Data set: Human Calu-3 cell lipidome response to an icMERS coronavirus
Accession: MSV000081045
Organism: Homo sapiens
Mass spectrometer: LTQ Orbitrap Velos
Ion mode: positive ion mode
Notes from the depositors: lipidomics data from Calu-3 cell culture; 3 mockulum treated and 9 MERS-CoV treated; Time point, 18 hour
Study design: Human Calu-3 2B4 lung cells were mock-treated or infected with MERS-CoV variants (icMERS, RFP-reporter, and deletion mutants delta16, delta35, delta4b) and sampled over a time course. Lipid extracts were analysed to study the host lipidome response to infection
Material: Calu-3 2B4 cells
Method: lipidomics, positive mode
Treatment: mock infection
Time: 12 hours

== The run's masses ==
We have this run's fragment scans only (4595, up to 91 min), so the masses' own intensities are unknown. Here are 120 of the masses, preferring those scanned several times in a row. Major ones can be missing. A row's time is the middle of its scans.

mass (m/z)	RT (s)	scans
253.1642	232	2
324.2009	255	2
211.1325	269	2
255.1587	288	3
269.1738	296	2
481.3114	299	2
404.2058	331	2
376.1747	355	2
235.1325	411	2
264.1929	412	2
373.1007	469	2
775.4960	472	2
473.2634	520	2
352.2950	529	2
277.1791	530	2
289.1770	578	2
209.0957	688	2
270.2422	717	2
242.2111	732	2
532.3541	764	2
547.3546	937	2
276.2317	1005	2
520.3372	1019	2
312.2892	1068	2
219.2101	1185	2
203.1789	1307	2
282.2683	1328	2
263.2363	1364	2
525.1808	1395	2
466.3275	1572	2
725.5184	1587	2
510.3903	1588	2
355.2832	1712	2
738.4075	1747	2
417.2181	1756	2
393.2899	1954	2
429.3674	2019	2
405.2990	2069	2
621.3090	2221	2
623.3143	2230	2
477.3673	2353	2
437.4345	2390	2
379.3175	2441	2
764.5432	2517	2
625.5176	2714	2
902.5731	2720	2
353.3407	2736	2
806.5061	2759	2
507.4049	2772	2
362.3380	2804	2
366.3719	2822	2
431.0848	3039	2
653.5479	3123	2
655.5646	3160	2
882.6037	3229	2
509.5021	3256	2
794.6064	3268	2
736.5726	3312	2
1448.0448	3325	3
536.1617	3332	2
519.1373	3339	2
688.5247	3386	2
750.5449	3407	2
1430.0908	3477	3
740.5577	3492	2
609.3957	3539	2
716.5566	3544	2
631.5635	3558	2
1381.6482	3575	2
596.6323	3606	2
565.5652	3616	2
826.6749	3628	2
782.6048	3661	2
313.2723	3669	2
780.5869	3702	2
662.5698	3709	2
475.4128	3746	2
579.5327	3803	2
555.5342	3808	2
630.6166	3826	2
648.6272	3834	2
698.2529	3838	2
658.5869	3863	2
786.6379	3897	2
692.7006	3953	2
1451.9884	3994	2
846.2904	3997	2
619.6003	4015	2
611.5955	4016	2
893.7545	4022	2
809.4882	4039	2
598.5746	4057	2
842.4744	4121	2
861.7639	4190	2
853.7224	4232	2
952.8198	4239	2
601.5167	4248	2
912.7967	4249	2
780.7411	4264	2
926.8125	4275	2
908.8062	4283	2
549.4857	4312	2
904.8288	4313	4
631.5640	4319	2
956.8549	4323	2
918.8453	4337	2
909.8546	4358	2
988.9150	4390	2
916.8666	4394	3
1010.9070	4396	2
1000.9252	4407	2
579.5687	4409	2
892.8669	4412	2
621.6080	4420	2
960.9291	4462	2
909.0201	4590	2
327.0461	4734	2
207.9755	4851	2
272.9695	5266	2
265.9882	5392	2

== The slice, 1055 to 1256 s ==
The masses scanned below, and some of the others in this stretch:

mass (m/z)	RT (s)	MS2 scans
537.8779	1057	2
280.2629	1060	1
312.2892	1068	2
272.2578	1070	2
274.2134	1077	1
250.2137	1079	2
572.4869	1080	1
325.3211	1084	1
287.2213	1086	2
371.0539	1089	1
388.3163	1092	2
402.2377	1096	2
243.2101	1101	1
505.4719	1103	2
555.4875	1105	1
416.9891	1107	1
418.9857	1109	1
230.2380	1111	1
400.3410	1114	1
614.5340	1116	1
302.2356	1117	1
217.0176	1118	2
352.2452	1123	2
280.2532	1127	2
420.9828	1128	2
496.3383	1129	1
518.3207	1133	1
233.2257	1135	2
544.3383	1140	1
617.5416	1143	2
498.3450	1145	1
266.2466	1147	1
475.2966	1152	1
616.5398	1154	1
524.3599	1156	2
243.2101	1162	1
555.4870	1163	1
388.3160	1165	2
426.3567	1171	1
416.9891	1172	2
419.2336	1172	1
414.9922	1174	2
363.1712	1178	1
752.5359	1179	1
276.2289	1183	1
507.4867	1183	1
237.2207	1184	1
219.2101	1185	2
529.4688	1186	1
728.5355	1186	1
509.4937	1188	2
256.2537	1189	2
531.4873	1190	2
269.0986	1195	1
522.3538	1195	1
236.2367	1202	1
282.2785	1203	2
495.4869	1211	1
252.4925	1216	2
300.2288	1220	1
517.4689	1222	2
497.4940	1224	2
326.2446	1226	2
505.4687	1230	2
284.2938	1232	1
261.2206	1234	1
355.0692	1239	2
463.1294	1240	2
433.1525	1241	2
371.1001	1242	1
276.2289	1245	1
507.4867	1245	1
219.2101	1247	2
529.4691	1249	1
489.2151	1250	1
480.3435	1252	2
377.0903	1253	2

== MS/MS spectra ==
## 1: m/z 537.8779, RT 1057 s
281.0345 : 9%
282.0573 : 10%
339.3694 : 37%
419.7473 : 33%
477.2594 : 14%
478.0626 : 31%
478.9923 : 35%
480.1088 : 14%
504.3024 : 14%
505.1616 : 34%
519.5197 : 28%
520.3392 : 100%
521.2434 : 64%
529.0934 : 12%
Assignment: Reads as inorganic or metal-containing ion. This scan alone may not settle the call.

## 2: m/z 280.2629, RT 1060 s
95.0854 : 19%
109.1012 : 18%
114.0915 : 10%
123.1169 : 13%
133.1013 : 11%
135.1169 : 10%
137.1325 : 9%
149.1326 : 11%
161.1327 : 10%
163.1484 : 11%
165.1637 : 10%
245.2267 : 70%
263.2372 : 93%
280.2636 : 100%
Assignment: Likely the lipid FA 18:2 amide (C18H33NO, [M+H]+).
Peak assignments: 95.0854 C7H11+; 109.1012 C8H13+; 114.0915 C6H12NO+; 123.1169 C9H15+; 133.1013 C10H13+; 135.1169 C10H15+; 137.1325 C10H17+; 149.1326 C11H17+; 163.1484 C12H19+; 165.1637 C12H21+; 245.2267 C18H29+ loss of H2O + NH3; 263.2372 C18H31O+ loss of NH3; 280.2636 C18H34NO+ (precursor)

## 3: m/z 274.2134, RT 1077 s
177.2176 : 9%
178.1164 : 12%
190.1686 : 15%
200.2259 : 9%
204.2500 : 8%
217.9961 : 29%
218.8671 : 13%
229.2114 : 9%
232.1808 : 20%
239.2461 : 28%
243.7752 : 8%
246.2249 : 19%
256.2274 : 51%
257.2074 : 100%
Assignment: Composition C16H29NNaO+; not identified further. Another ion of the same compound would help confirm this. Some main peaks are unassigned, so the spectrum may be mixed.

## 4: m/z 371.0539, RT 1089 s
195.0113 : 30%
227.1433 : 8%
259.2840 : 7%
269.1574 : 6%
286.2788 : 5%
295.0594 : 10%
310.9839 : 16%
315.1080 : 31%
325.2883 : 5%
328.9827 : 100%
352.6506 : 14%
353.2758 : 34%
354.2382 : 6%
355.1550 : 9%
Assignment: Reads as metal adduct ion. This scan alone may not settle the call.

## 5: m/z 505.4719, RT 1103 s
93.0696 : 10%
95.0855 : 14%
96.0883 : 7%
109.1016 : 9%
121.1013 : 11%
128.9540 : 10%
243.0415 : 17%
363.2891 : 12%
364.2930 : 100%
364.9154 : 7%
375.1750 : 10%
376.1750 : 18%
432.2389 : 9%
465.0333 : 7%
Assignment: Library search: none. No confident formula. Low-mass fragments fit 121.1013 C9H13+, 109.1016 C8H13+, 95.0855 C7H11+, 93.0696 C7H9+.

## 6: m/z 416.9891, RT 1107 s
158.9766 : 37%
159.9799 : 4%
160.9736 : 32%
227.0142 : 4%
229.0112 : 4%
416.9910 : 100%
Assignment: Reads as inorganic or metal-containing ion.

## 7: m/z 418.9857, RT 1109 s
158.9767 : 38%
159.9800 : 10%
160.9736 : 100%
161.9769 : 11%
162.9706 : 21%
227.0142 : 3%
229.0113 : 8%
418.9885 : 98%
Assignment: Reads as inorganic or metal-containing ion.

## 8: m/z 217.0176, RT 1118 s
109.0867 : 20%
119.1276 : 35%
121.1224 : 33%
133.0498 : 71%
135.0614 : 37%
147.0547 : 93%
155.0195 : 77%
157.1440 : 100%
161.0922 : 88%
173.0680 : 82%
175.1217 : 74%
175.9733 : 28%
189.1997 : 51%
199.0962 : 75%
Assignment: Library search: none. No confident formula.

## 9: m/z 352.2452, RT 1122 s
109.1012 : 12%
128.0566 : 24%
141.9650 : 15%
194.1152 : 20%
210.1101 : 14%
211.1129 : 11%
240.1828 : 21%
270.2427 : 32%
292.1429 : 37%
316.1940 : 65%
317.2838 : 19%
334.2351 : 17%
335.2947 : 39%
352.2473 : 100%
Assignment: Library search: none. No confident formula. Precursor loses H2O to 334.2351. Low-mass fragments fit 109.1012 C8H13+.

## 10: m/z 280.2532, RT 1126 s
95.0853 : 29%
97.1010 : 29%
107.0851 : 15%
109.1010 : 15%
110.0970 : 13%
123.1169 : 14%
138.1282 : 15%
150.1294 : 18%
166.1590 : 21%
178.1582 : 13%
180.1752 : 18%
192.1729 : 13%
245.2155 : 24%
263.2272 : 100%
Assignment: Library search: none. No confident formula. Precursor loses NH3 to 263.2272.

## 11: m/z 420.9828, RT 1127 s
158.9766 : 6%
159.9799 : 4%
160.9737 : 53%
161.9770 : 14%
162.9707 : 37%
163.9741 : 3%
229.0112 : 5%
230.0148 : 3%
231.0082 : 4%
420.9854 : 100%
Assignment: Reads as inorganic or metal-containing ion.

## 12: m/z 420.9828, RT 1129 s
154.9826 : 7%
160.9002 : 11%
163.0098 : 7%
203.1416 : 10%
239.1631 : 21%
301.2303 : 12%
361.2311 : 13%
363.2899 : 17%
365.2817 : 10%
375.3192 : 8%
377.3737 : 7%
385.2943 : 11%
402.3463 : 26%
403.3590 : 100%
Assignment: Reads as inorganic or metal-containing ion. This scan alone may not settle the call.

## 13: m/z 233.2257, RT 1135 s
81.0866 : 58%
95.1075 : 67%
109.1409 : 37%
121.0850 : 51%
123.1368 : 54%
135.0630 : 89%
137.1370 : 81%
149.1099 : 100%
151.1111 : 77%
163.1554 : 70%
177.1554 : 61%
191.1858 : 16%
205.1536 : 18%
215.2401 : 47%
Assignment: Composition C17H29+; not identified further. This scan alone may not settle the call. Some main peaks are unassigned, so the spectrum may be mixed.

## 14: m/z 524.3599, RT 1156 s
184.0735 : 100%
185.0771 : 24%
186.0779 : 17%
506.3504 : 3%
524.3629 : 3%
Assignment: Best ion formula, uncertain: C26H53NO7P+. Likely class: Glycerophospholipids. The selected precursor is its M+2 isotope peak.

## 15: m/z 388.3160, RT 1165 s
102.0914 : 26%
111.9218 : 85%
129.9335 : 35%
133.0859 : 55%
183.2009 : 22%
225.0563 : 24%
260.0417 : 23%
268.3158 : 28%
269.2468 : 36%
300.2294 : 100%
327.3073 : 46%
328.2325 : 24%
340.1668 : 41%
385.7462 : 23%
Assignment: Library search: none. No confident formula. Low-mass fragments fit 133.0859 C6H13O3+, 102.0914 C5H12NO+. Often a marker: 133.0859 (polyethylene glycol unit); isomers are possible.

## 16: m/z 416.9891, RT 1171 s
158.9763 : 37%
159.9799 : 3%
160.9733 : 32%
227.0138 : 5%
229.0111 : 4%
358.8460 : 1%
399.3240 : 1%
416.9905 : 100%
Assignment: Best ion formula, uncertain: C18H15Cl4N2O+. The selected precursor is its M+2 isotope peak.

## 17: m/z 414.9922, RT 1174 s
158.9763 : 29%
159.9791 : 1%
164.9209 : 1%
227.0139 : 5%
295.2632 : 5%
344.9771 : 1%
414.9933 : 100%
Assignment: Tentatively Isoconazole, Clc1ccc(C(Cn2ccnc2)OCc2c(Cl)cccc2Cl)c(Cl)c1 (C18H14Cl4N2O, [M+H]+).
Peak assignments: 158.9763 C7H5Cl2+; 227.0139 C10H9Cl2N2+; 414.9933 C18H15Cl4N2O+ (precursor)
Possible structures for C18H14Cl4N2O [M+H]+ (probability): Isoconazole, Clc1ccc(C(Cn2ccnc2)OCc2c(Cl)cccc2Cl)c(Cl)c1 0.56; Miconazole, Clc1ccc(COC(Cn2ccnc2)c2ccc(Cl)cc2Cl)c(Cl)c1 0.33; Clc1ccc(C(Cn2ccnc2)OCc2cccc(Cl)c2Cl)c(Cl)c1 0.03; none of these 0.08

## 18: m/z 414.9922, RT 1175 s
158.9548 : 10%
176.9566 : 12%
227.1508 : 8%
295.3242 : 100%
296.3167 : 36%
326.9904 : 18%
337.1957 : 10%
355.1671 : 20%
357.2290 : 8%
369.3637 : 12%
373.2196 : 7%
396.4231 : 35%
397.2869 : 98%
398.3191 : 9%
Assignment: Composition C18H15Cl4N2O+; not identified further. This scan alone may not settle the call.

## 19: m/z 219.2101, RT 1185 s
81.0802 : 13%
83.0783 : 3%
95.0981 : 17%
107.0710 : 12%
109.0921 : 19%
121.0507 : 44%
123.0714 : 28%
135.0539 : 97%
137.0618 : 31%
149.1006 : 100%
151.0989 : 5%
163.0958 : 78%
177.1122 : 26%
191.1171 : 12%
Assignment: Composition C16H27+; not identified further. This scan alone may not settle the call. Some main peaks are unassigned, so the spectrum may be mixed.

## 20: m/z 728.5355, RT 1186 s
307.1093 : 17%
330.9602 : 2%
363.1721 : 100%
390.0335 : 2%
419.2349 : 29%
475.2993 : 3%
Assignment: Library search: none. Ranked ion formulas (unconfirmed): C44H75NO5P+, score 0.33.

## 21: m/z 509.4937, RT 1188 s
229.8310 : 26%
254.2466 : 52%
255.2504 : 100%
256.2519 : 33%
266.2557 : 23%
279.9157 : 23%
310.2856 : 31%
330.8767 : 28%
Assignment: Best ion formula, uncertain: C32H63N2O2+. The selected precursor is its M+2 isotope peak.

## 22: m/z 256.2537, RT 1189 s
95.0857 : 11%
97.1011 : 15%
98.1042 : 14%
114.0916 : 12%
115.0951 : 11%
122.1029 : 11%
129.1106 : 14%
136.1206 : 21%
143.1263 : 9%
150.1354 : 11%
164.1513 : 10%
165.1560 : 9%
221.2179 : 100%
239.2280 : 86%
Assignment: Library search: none. No confident formula. Precursor loses NH3 to 239.2280, H2O + NH3 to 221.2179.

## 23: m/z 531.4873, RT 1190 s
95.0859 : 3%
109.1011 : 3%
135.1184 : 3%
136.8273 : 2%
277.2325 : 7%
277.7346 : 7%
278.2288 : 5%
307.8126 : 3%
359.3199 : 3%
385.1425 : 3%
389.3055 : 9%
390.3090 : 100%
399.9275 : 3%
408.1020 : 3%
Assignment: Best ion formula, uncertain: C34H63N2O2+. This scan alone may not settle the call.

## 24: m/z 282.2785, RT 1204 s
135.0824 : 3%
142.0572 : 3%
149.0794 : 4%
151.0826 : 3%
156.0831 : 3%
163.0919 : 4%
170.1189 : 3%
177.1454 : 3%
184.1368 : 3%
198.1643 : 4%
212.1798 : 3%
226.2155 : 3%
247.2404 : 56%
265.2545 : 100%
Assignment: Best ion formula, uncertain: C18H36NO+.

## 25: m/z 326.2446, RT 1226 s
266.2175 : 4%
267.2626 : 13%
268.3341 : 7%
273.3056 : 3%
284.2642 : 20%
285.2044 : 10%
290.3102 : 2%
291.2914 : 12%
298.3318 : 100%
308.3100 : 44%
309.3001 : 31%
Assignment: Composition C20H33NNaO+; not identified further. Another ion of the same compound would help confirm this. Some main peaks are unassigned, so the spectrum may be mixed.

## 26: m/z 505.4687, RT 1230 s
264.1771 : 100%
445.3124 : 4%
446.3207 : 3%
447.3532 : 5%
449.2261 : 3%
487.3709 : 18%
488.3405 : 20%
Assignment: Best ion formula, uncertain: C30H62N2NaO2+. Another ion of the same compound would help confirm this.

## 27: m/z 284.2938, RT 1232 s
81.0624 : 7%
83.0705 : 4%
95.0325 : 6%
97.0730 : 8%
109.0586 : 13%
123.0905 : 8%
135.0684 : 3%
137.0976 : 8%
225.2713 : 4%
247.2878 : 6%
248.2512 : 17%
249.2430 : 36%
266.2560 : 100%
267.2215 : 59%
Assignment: Best ion formula, uncertain: C18H38NO+. Some main peaks are unassigned, so the spectrum may be mixed.

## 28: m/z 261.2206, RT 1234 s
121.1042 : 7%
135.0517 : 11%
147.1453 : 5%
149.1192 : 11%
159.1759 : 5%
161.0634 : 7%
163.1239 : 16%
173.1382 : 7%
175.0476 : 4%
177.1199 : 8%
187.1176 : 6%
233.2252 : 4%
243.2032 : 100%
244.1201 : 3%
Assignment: Composition C18H29O+; not identified further. This scan alone may not settle the call. Some main peaks are unassigned, so the spectrum may be mixed.

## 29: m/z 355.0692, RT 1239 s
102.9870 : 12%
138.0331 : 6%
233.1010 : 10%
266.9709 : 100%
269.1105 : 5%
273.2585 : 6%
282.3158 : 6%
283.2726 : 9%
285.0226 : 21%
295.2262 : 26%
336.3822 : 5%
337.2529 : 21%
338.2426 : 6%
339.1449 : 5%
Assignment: Reads as siloxane background ion. This scan alone may not settle the call.

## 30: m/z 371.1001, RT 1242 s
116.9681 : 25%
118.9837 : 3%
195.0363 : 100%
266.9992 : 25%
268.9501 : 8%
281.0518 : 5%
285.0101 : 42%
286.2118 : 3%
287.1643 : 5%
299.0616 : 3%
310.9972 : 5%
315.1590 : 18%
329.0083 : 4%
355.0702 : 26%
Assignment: Reads as siloxane background ion.

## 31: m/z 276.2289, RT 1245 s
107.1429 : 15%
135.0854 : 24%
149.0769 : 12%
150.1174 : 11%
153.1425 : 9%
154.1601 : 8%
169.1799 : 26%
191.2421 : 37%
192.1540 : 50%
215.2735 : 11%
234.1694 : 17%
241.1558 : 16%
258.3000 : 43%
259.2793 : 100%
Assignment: Composition C16H31NNaO+; not identified further. Another ion of the same compound would help confirm this.

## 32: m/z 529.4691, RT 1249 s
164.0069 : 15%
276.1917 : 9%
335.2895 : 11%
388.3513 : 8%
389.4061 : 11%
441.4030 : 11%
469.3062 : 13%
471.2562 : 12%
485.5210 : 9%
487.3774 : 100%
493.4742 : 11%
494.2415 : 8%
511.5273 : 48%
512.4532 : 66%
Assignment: Composition C32H62N2NaO2+; not identified further. Another ion of the same compound would help confirm this. Some main peaks are unassigned, so the spectrum may be mixed.

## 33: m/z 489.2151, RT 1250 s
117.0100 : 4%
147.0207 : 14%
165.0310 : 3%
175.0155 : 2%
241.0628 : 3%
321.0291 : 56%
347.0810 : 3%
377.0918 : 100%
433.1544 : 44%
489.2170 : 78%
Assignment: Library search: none. Ranked ion formulas (unconfirmed): C23H39O7P2+, score 0.38; C28H35NaO4P+, score 0.10. Precursor loses C4H8 to 433.1544.

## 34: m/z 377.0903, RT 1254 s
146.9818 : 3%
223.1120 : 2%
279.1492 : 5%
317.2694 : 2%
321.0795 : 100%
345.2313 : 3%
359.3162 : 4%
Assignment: Reads as calcium adduct ion (CaC17H21O7+). This scan alone may not settle the call.

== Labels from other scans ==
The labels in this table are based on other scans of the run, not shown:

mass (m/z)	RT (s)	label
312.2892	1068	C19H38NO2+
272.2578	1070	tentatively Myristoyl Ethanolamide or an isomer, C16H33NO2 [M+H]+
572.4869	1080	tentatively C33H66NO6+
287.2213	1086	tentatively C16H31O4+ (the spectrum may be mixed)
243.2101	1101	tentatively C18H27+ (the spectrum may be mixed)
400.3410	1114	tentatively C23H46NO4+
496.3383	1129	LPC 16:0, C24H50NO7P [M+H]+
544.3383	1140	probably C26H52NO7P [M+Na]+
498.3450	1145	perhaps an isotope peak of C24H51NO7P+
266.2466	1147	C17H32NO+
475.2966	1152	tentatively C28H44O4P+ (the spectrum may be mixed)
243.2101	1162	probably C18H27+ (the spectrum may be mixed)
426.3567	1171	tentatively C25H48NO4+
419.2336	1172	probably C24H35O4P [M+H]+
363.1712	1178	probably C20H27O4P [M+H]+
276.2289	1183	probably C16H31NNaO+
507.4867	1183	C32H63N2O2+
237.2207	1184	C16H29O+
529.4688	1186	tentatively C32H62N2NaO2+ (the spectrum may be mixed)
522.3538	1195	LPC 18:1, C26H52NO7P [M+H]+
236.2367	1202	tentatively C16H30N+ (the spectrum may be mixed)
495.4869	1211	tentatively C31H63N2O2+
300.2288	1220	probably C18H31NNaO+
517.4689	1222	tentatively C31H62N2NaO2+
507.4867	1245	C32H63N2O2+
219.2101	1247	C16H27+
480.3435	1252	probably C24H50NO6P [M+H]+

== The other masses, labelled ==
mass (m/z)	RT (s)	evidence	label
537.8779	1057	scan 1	probably an inorganic or metal-containing ion
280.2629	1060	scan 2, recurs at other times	likely FA 18:2 amide, C18H33NO [M+H]+ (perhaps background, or a peak's tail)
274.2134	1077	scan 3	probably C16H29NNaO+ (the spectrum may be mixed)
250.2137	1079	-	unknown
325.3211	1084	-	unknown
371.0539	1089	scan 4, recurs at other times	probably a metal adduct ion (perhaps background, or a peak's tail)
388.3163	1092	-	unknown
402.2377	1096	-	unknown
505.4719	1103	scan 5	unknown
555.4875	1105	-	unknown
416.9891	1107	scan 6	probably an inorganic or metal-containing ion
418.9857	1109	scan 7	probably an inorganic or metal-containing ion
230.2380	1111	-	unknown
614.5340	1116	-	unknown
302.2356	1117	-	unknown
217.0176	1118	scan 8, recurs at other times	unknown (perhaps background, or a peak's tail)
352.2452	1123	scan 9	unknown
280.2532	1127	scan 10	unknown
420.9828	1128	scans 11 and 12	probably an inorganic or metal-containing ion
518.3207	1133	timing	probably [M+Na]+ of the molecule that gives 496.3383 (LPC 16:0)
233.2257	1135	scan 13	probably C17H29+ (the spectrum may be mixed)
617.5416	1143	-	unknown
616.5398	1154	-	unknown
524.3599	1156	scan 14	perhaps an isotope peak of C26H53NO7P+
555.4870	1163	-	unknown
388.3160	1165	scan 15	unknown
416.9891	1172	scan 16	perhaps an isotope peak of C18H15Cl4N2O+
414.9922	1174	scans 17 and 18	tentatively Isoconazole, C18H14Cl4N2O [M+H]+
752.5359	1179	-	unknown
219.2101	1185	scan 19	probably C16H27+ (the spectrum may be mixed)
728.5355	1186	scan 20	unknown
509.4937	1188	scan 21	perhaps an isotope peak of C32H63N2O2+
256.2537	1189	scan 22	unknown
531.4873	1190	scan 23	tentatively C34H63N2O2+
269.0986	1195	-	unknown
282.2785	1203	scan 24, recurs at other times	tentatively C18H36NO+ (perhaps background, or a peak's tail)
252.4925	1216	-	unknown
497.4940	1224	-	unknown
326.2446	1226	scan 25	probably C20H33NNaO+ (the spectrum may be mixed)
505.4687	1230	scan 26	tentatively C30H62N2NaO2+
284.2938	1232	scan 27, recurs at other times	tentatively C18H38NO+ (the spectrum may be mixed) (perhaps background, or a peak's tail)
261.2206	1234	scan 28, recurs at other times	probably C18H29O+ (the spectrum may be mixed) (perhaps background, or a peak's tail)
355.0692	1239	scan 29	probably a siloxane background ion
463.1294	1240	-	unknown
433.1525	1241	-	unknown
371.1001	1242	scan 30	probably a siloxane background ion
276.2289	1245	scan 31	probably C16H31NNaO+
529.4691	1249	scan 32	probably C32H62N2NaO2+ (the spectrum may be mixed)
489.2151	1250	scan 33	unknown
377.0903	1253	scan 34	probably a calcium adduct ion

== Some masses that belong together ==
- At 1129 s, 2 masses probably come from one molecule, LPC 16:0 (C24H50NO7P): 496.3383 [M+H]+ and 518.3207 [M+Na]+.